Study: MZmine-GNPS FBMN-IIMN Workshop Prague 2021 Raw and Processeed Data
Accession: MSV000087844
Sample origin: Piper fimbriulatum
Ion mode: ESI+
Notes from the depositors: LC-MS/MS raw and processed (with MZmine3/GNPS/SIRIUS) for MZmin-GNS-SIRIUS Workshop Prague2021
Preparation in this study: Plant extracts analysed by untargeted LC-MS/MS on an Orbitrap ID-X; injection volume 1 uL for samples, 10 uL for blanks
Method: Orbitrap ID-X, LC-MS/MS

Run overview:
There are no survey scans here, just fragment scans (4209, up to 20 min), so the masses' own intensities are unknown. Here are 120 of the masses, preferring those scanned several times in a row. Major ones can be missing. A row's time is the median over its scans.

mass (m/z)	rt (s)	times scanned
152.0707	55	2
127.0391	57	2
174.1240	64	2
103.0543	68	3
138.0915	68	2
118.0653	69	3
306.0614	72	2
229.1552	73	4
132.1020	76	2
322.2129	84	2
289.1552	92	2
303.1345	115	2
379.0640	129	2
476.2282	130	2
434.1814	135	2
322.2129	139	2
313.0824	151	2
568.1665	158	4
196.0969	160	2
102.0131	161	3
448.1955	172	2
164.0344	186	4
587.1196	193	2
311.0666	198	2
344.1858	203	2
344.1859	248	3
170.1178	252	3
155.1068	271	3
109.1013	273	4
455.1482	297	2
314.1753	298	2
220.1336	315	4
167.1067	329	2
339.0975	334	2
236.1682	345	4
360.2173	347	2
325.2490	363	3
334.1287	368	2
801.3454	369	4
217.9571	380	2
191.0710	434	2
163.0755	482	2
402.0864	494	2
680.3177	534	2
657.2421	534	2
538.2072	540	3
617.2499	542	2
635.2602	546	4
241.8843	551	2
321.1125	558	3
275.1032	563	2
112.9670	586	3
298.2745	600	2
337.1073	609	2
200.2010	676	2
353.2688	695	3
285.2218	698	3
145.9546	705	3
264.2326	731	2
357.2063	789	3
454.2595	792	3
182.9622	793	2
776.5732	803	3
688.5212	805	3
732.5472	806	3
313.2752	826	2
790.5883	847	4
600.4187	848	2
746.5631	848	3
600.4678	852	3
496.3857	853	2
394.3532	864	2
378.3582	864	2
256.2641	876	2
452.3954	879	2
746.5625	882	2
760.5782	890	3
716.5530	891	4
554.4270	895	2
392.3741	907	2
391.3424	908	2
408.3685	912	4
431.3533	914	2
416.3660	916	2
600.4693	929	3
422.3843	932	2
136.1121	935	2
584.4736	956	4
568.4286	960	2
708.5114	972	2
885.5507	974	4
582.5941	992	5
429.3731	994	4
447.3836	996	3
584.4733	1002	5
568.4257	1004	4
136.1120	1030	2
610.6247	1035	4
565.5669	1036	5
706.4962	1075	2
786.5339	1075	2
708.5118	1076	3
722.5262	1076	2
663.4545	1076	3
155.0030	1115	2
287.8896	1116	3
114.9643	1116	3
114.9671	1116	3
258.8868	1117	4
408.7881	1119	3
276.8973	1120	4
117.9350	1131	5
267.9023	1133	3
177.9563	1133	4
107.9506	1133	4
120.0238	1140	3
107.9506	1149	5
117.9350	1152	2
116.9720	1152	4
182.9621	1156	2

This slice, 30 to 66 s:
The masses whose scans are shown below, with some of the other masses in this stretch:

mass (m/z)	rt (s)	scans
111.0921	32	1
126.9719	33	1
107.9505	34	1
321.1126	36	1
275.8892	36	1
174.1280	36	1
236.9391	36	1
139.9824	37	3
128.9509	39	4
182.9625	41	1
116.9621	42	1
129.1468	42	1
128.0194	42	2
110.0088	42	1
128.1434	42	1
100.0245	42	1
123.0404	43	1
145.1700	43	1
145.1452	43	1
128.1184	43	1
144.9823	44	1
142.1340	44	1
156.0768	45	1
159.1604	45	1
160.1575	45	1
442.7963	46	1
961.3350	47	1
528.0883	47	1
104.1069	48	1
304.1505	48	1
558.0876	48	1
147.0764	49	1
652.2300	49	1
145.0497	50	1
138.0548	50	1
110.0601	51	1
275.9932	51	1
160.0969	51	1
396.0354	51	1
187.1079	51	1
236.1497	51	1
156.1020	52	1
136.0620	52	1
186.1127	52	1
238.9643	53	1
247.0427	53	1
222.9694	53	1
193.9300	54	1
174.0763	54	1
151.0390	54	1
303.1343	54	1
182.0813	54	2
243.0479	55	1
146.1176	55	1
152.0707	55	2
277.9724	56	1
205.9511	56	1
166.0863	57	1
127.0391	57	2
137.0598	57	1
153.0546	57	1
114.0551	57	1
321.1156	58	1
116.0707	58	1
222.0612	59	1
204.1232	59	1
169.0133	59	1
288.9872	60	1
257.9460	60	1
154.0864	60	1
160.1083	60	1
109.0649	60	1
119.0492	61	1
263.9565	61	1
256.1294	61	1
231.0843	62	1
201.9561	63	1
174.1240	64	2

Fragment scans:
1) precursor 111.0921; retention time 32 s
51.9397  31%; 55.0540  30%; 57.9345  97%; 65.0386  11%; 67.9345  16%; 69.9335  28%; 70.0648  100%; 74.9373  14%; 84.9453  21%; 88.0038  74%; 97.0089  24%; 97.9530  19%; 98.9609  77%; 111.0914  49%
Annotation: Best ion formula, uncertain: C6H11N2+. A better scan would help confirm this. Much of the strong signal is not assigned to this ion.

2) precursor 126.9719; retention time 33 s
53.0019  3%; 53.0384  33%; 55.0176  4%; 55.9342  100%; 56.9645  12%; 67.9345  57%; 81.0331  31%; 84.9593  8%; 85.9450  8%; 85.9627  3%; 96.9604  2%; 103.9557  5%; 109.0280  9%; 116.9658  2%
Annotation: Probably not a sample metabolite as such: iron adduct ion, FeC3H5NO+.

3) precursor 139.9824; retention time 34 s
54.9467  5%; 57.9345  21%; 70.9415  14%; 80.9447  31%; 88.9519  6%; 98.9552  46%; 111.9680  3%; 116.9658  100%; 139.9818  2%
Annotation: Reads as inorganic or metal-containing ion.

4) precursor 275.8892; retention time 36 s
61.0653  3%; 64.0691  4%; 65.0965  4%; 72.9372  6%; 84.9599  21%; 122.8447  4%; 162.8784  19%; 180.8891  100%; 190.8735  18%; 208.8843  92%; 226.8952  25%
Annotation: Reads as inorganic or metal-containing ion.

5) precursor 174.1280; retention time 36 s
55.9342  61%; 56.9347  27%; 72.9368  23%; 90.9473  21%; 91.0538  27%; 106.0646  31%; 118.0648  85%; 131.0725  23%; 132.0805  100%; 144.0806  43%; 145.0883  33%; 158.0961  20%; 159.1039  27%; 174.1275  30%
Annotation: C12H16N+; most likely C12H15N as [M+H]+. No structure assigned.
Candidates for C12H15N [M+H]+, with the chance of each:
  0.46 2,2,4-Trimethyl-1,2-dihydroquinoline, CC1=CC(C)(C)Nc2ccccc21
  0.06 2,2,3-trimethyl-1H-quinoline, CC1=Cc2ccccc2NC1(C)C
  0.48 something else
Assigned peaks:
  91.0538: C7H7+
  106.0646: C7H8N+
  118.0648: C8H8N+
  131.0725: C9H9N+•
  132.0805: C9H10N+
  144.0806: C10H10N+
  145.0883: C10H11N+•
  158.0961: C11H12N+
  159.1039: C11H13N+•
  174.1275: C12H16N+ (precursor)

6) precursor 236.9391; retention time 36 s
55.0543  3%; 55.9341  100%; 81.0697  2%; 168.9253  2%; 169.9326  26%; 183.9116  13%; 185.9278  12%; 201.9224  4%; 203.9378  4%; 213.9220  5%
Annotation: Reads as inorganic or metal-containing ion.

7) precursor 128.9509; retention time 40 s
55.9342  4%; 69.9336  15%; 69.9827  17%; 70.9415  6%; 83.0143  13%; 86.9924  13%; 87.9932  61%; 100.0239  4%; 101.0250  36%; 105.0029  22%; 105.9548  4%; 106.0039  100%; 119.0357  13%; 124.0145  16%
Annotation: Reads as inorganic or metal-containing ion. A better scan would help confirm this.

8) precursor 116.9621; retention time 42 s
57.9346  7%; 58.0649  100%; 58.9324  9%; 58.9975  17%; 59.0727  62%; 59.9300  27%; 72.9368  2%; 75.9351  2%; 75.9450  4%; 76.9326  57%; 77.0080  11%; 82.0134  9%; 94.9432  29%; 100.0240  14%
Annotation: Reads as inorganic or metal-containing ion.

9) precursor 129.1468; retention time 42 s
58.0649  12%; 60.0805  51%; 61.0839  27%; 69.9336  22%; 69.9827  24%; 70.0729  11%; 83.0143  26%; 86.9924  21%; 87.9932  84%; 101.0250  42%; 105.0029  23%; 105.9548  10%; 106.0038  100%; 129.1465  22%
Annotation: Ion formula C8H18N+; adduct and structure open. What was isolated is the M+1 isotope of that ion.

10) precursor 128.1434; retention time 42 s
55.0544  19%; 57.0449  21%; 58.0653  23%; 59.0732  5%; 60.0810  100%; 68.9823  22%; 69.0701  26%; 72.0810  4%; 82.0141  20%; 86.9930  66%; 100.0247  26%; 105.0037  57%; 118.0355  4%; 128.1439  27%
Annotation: Tentatively trimethyl(pent-4-enyl)azanium, C=CCCC[N+](C)(C)C (C8H18N, [M]+). Much of the strong signal is not assigned to this ion.

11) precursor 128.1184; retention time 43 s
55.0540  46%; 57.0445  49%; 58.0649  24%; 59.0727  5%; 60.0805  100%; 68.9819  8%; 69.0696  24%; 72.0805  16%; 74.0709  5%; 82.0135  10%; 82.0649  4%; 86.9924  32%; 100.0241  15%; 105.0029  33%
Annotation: C6H14N3+; most likely C6H13N3 as [M+H]+. No structure assigned. Likely class: Organonitrogen compounds.
Candidates for C6H13N3 [M+H]+, with the chance of each:
  0.34 1-but-3-enyl-2-methylguanidine, C=CCCNC(N)=NC
  0.66 something else
Assigned peaks:
  55.0540: C4H7+
  57.0445: C2H5N2+
  58.0649: C3H8N+
  60.0805: C3H10N+
  69.0696: C5H9+
  72.0805: C4H10N+

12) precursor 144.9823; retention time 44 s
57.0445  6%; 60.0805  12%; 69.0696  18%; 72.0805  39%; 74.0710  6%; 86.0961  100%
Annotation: Unknown.

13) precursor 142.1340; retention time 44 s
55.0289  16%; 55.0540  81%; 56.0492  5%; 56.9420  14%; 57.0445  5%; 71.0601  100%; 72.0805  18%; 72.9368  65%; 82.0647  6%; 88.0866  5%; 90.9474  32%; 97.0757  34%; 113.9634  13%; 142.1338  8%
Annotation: C7H16N3+; most likely C7H15N3 as [M+H]+. No structure assigned.
Candidates for C7H15N3 [M+H]+, with the chance of each:
  0.18 N,N-dimethyl-4,5,6,7-tetrahydro-1H-1,3-diazepin-2-amine, CN(C)C1=NCCCCN1
  0.82 something else
Assigned peaks:
  55.0289: C2H3N2+
  55.0540: C4H7+
  56.0492: C3H6N+
  57.0445: C2H5N2+
  71.0601: C3H7N2+
  72.0805: C4H10N+
  82.0647: C5H8N+
  88.0866: C3H10N3+
  97.0757: C5H9N2+
  142.1338: C7H16N3+ (precursor)

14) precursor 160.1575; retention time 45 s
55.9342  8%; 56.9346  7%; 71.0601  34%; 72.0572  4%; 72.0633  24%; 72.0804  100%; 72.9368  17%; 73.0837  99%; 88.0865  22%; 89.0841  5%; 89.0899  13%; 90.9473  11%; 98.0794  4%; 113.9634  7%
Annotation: Unknown.

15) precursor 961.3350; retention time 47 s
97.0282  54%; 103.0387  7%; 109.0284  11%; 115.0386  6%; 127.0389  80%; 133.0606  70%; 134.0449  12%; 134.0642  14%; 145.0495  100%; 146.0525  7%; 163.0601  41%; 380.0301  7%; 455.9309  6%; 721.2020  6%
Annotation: Small ions: 163.0601 C6H11O5+, 145.0495 C6H9O4+, 127.0389 C6H7O3+, 115.0386 C5H7O3+, 109.0284 C6H5O2+, 103.0387 C4H7O3+, 97.0282 C5H5O2+. Commonly read as 163.0601 (hexose oxonium), though other structures fit.

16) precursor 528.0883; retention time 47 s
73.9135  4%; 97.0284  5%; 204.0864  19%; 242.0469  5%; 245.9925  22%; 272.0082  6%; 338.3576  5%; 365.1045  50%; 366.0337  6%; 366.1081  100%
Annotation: Candidate ion formulas, none certain: C19H24NNaO13P+, score 0.41. Small ions: 97.0284 C5H5O2+.

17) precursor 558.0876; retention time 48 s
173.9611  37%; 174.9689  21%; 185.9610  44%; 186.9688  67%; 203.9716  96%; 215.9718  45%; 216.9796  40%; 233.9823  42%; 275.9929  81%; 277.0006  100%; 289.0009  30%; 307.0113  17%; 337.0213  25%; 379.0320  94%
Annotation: Reads as inorganic or metal-containing ion. A better scan would help confirm this.

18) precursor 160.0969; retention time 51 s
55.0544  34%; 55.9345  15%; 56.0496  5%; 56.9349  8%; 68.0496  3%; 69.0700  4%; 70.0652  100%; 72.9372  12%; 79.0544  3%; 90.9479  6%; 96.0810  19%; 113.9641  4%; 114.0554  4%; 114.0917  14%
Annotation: C7H14NO3+; most likely C7H13NO3 as [M+H]+. No structure assigned.
Assigned peaks:
  55.0544: C4H7+
  56.0496: C3H6N+
  70.0652: C4H8N+
  96.0810: C6H10N+
  114.0917: C6H12NO+

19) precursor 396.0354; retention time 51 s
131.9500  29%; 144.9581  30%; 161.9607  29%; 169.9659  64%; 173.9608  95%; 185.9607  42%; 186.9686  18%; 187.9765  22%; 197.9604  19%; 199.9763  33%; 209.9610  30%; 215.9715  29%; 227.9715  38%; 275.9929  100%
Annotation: Reads as inorganic or metal-containing ion.

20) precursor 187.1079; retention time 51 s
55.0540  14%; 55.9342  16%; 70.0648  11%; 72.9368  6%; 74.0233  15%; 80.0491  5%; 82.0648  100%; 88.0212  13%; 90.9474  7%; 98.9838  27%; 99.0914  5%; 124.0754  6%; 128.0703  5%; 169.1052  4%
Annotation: C8H15N2O3+; most likely C8H14N2O3 as [M+H]+. No structure assigned.
Assigned peaks:
  55.0540: C4H7+
  70.0648: C4H8N+
  74.0233: C2H4NO2+
  80.0491: C5H6N+
  82.0648: C5H8N+
  99.0914: C5H11N2+
  124.0754: C7H10NO+
  128.0703: C6H10NO2+

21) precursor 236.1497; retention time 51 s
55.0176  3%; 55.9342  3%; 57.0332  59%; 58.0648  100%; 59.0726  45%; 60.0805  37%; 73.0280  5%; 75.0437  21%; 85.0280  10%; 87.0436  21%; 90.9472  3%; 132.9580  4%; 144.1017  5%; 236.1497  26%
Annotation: [M+H]+ of C10H21NO5, probably C[N+](C)(C)C(CCOCC(O)CO)C(=O)[O-].
Candidates for C10H21NO5 [M+H]+, with the chance of each:
  0.75 C[N+](C)(C)C(CCOCC(O)CO)C(=O)[O-]
  0.25 something else
Assigned peaks:
  57.0332: C3H5O+
  58.0648: C3H8N+
  60.0805: C3H10N+ protonated trimethylamine
  73.0280: C3H5O2+
  75.0437: C3H7O2+
  85.0280: C4H5O2+
  87.0436: C4H7O2+
  144.1017: C7H14NO2+ (piece *CCC(C(=O)[O-])[N+](C)(C)C)
  236.1497: C10H22NO5+ (precursor)

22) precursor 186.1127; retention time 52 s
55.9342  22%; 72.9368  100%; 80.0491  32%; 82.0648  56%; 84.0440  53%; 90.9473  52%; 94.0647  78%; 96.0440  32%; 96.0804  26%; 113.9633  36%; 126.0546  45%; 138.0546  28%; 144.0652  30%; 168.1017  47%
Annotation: Ion formula C9H16NO3+; adduct and structure open.
Assigned peaks:
  80.0491: C5H6N+
  82.0648: C5H8N+
  84.0440: C4H6NO+
  94.0647: C6H8N+
  96.0440: C5H6NO+
  96.0804: C6H10N+
  126.0546: C6H8NO2+
  138.0546: C7H8NO2+
  144.0652: C6H10NO3+
  168.1017: C9H14NO2+

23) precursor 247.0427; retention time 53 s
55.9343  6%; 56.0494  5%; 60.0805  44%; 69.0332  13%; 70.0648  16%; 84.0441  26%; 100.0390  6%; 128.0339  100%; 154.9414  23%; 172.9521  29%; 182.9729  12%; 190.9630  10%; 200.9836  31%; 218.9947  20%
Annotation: Small ions: 128.0339 C5H6NO3+, 100.0390 C4H6NO2+, 84.0441 C4H6NO+, 69.0332 C4H5O+, 56.0494 C3H6N+. Commonly read as 84.0441 (glutamate or glutamine fragment), though other structures fit.

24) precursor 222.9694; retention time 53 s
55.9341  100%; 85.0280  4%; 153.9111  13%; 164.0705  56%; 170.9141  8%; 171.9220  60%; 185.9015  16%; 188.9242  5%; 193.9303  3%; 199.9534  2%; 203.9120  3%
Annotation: Reads as inorganic or metal-containing ion.

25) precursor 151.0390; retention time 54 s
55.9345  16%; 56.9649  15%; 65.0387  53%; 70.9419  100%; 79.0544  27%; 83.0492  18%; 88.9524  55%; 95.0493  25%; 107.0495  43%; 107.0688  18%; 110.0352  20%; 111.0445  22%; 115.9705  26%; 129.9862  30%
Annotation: Ion formula C8H7O3+; adduct and structure open. Much of the strong signal is not assigned to this ion.

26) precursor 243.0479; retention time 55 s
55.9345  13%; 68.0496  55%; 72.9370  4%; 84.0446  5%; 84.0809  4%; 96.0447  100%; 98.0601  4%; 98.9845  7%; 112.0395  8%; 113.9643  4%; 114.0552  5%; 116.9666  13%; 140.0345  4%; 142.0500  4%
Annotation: Ion formula C8H12NaO7+; adduct and structure open. Another ion of the same compound would help confirm this. Much of the strong signal is not assigned to this ion.

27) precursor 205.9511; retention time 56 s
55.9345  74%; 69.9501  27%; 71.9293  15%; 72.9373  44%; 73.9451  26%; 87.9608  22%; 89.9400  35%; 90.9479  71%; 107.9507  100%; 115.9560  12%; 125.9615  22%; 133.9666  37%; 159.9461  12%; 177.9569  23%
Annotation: Reads as inorganic or metal-containing ion.

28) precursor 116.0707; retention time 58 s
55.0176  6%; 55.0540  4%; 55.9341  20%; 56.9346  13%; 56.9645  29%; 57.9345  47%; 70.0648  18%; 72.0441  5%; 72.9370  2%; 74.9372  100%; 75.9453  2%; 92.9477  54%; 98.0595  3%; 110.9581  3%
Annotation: Ion formula C5H10NO2+; adduct and structure open. Much of the strong signal is not assigned to this ion.

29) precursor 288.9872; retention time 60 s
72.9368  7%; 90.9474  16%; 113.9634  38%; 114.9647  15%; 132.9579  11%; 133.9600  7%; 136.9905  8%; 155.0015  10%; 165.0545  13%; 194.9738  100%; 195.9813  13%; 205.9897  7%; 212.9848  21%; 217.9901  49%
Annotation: Reads as inorganic or metal-containing ion.

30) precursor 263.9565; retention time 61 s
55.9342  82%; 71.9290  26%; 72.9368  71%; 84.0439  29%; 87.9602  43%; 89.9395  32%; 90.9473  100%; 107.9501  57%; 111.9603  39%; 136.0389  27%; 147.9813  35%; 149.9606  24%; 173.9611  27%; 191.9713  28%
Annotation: Reads as inorganic or metal-containing ion.

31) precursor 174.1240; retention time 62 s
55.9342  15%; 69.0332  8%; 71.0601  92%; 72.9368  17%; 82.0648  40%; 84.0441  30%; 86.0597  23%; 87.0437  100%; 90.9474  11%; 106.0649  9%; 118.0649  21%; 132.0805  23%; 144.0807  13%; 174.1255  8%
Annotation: C7H16N3O2+; most likely C7H15N3O2 as [M+H]+. No structure assigned.
Assigned peaks:
  69.0332: C4H5O+
  71.0601: C3H7N2+
  82.0648: C5H8N+
  84.0441: C4H6NO+
  86.0597: C4H8NO+
  87.0437: C4H7O2+

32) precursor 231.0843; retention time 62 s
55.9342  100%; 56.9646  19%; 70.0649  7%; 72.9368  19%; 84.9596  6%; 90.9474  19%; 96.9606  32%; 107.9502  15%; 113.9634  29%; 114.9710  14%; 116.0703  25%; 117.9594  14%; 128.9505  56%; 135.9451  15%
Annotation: Reads as inorganic or metal-containing ion.

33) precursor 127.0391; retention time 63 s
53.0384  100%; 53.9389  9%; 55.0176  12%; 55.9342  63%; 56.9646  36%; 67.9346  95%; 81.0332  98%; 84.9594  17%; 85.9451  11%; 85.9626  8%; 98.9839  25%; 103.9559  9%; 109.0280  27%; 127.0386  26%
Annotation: Ion formula C6H7O3+; adduct and structure open.

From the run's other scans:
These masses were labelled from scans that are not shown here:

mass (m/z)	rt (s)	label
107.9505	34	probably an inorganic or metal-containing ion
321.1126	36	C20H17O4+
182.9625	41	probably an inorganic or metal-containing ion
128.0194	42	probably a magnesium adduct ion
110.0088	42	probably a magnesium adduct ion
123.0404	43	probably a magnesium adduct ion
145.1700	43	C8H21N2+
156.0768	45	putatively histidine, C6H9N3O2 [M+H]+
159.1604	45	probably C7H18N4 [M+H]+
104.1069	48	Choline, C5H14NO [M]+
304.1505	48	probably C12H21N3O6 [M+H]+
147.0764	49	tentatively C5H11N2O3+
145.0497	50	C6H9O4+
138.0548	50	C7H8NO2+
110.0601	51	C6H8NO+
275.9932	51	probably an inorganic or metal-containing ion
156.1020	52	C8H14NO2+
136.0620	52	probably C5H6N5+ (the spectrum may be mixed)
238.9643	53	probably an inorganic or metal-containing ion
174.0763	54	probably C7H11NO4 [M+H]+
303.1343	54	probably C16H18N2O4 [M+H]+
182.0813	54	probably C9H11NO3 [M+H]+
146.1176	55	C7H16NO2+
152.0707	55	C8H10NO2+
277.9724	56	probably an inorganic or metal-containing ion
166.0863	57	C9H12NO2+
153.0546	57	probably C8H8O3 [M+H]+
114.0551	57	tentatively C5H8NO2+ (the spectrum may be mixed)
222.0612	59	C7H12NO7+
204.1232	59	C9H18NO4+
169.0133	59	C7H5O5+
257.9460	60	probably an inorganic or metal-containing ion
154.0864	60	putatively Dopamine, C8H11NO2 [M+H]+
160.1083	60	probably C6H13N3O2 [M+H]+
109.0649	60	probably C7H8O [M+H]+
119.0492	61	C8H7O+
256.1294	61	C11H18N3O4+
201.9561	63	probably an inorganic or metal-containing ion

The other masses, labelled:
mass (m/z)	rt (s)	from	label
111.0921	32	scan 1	tentatively C6H11N2+ (the spectrum may be mixed)
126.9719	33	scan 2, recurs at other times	probably an iron adduct ion (perhaps background, or a peak's tail)
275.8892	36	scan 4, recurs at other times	probably an inorganic or metal-containing ion (perhaps background, or a peak's tail)
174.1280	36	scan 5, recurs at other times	probably C12H15N [M+H]+ (perhaps background, or a peak's tail)
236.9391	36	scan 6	probably an inorganic or metal-containing ion
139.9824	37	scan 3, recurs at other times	probably an inorganic or metal-containing ion (perhaps background, or a peak's tail)
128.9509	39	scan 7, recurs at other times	probably an inorganic or metal-containing ion (perhaps background, or a peak's tail)
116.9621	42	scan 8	probably an inorganic or metal-containing ion
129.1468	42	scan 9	perhaps an isotope peak of C8H18N+
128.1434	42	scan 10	tentatively trimethyl(pent-4-enyl)azanium, C8H18N [M]+ (the spectrum may be mixed)
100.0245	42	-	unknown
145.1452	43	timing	probably [M+NH4]+ of the molecule that gives 128.1184 (C6H13N3)
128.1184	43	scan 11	probably C6H13N3 [M+H]+
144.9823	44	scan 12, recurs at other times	unknown (perhaps background, or a peak's tail)
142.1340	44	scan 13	probably C7H15N3 [M+H]+
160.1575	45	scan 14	unknown
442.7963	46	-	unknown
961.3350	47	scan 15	unknown
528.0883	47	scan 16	unknown
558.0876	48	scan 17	probably an inorganic or metal-containing ion
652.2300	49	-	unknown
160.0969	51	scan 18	probably C7H13NO3 [M+H]+
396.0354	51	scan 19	probably an inorganic or metal-containing ion
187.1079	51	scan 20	probably C8H14N2O3 [M+H]+
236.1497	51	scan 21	likely C[N+](C)(C)C(CCOCC(O)CO)C(=O)[O-], C10H21NO5 [M+H]+
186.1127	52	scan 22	C9H16NO3+
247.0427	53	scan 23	unknown
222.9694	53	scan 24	probably an inorganic or metal-containing ion
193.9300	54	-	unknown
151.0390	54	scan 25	probably C8H7O3+ (the spectrum may be mixed)
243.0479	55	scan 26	probably C8H12NaO7+ (the spectrum may be mixed)
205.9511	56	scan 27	probably an inorganic or metal-containing ion
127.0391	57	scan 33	probably C6H7O3+
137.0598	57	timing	probably [M+H-NH3]+ of the molecule that gives 154.0864 (putatively Dopamine)
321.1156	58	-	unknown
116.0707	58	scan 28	probably C5H10NO2+ (the spectrum may be mixed)
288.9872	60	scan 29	probably an inorganic or metal-containing ion
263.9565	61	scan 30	probably an inorganic or metal-containing ion
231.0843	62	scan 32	probably an inorganic or metal-containing ion
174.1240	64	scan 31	probably C7H15N3O2 [M+H]+

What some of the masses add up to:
- At 43 s, 2 masses probably come from one molecule, C6H13N3: 128.1184 [M+H]+ and 145.1452 [M+NH4]+.
- At 60 s, 2 masses probably come from one molecule, putatively Dopamine (C8H11NO2): 154.0864 [M+H]+ and 137.0598 [M+H-NH3]+.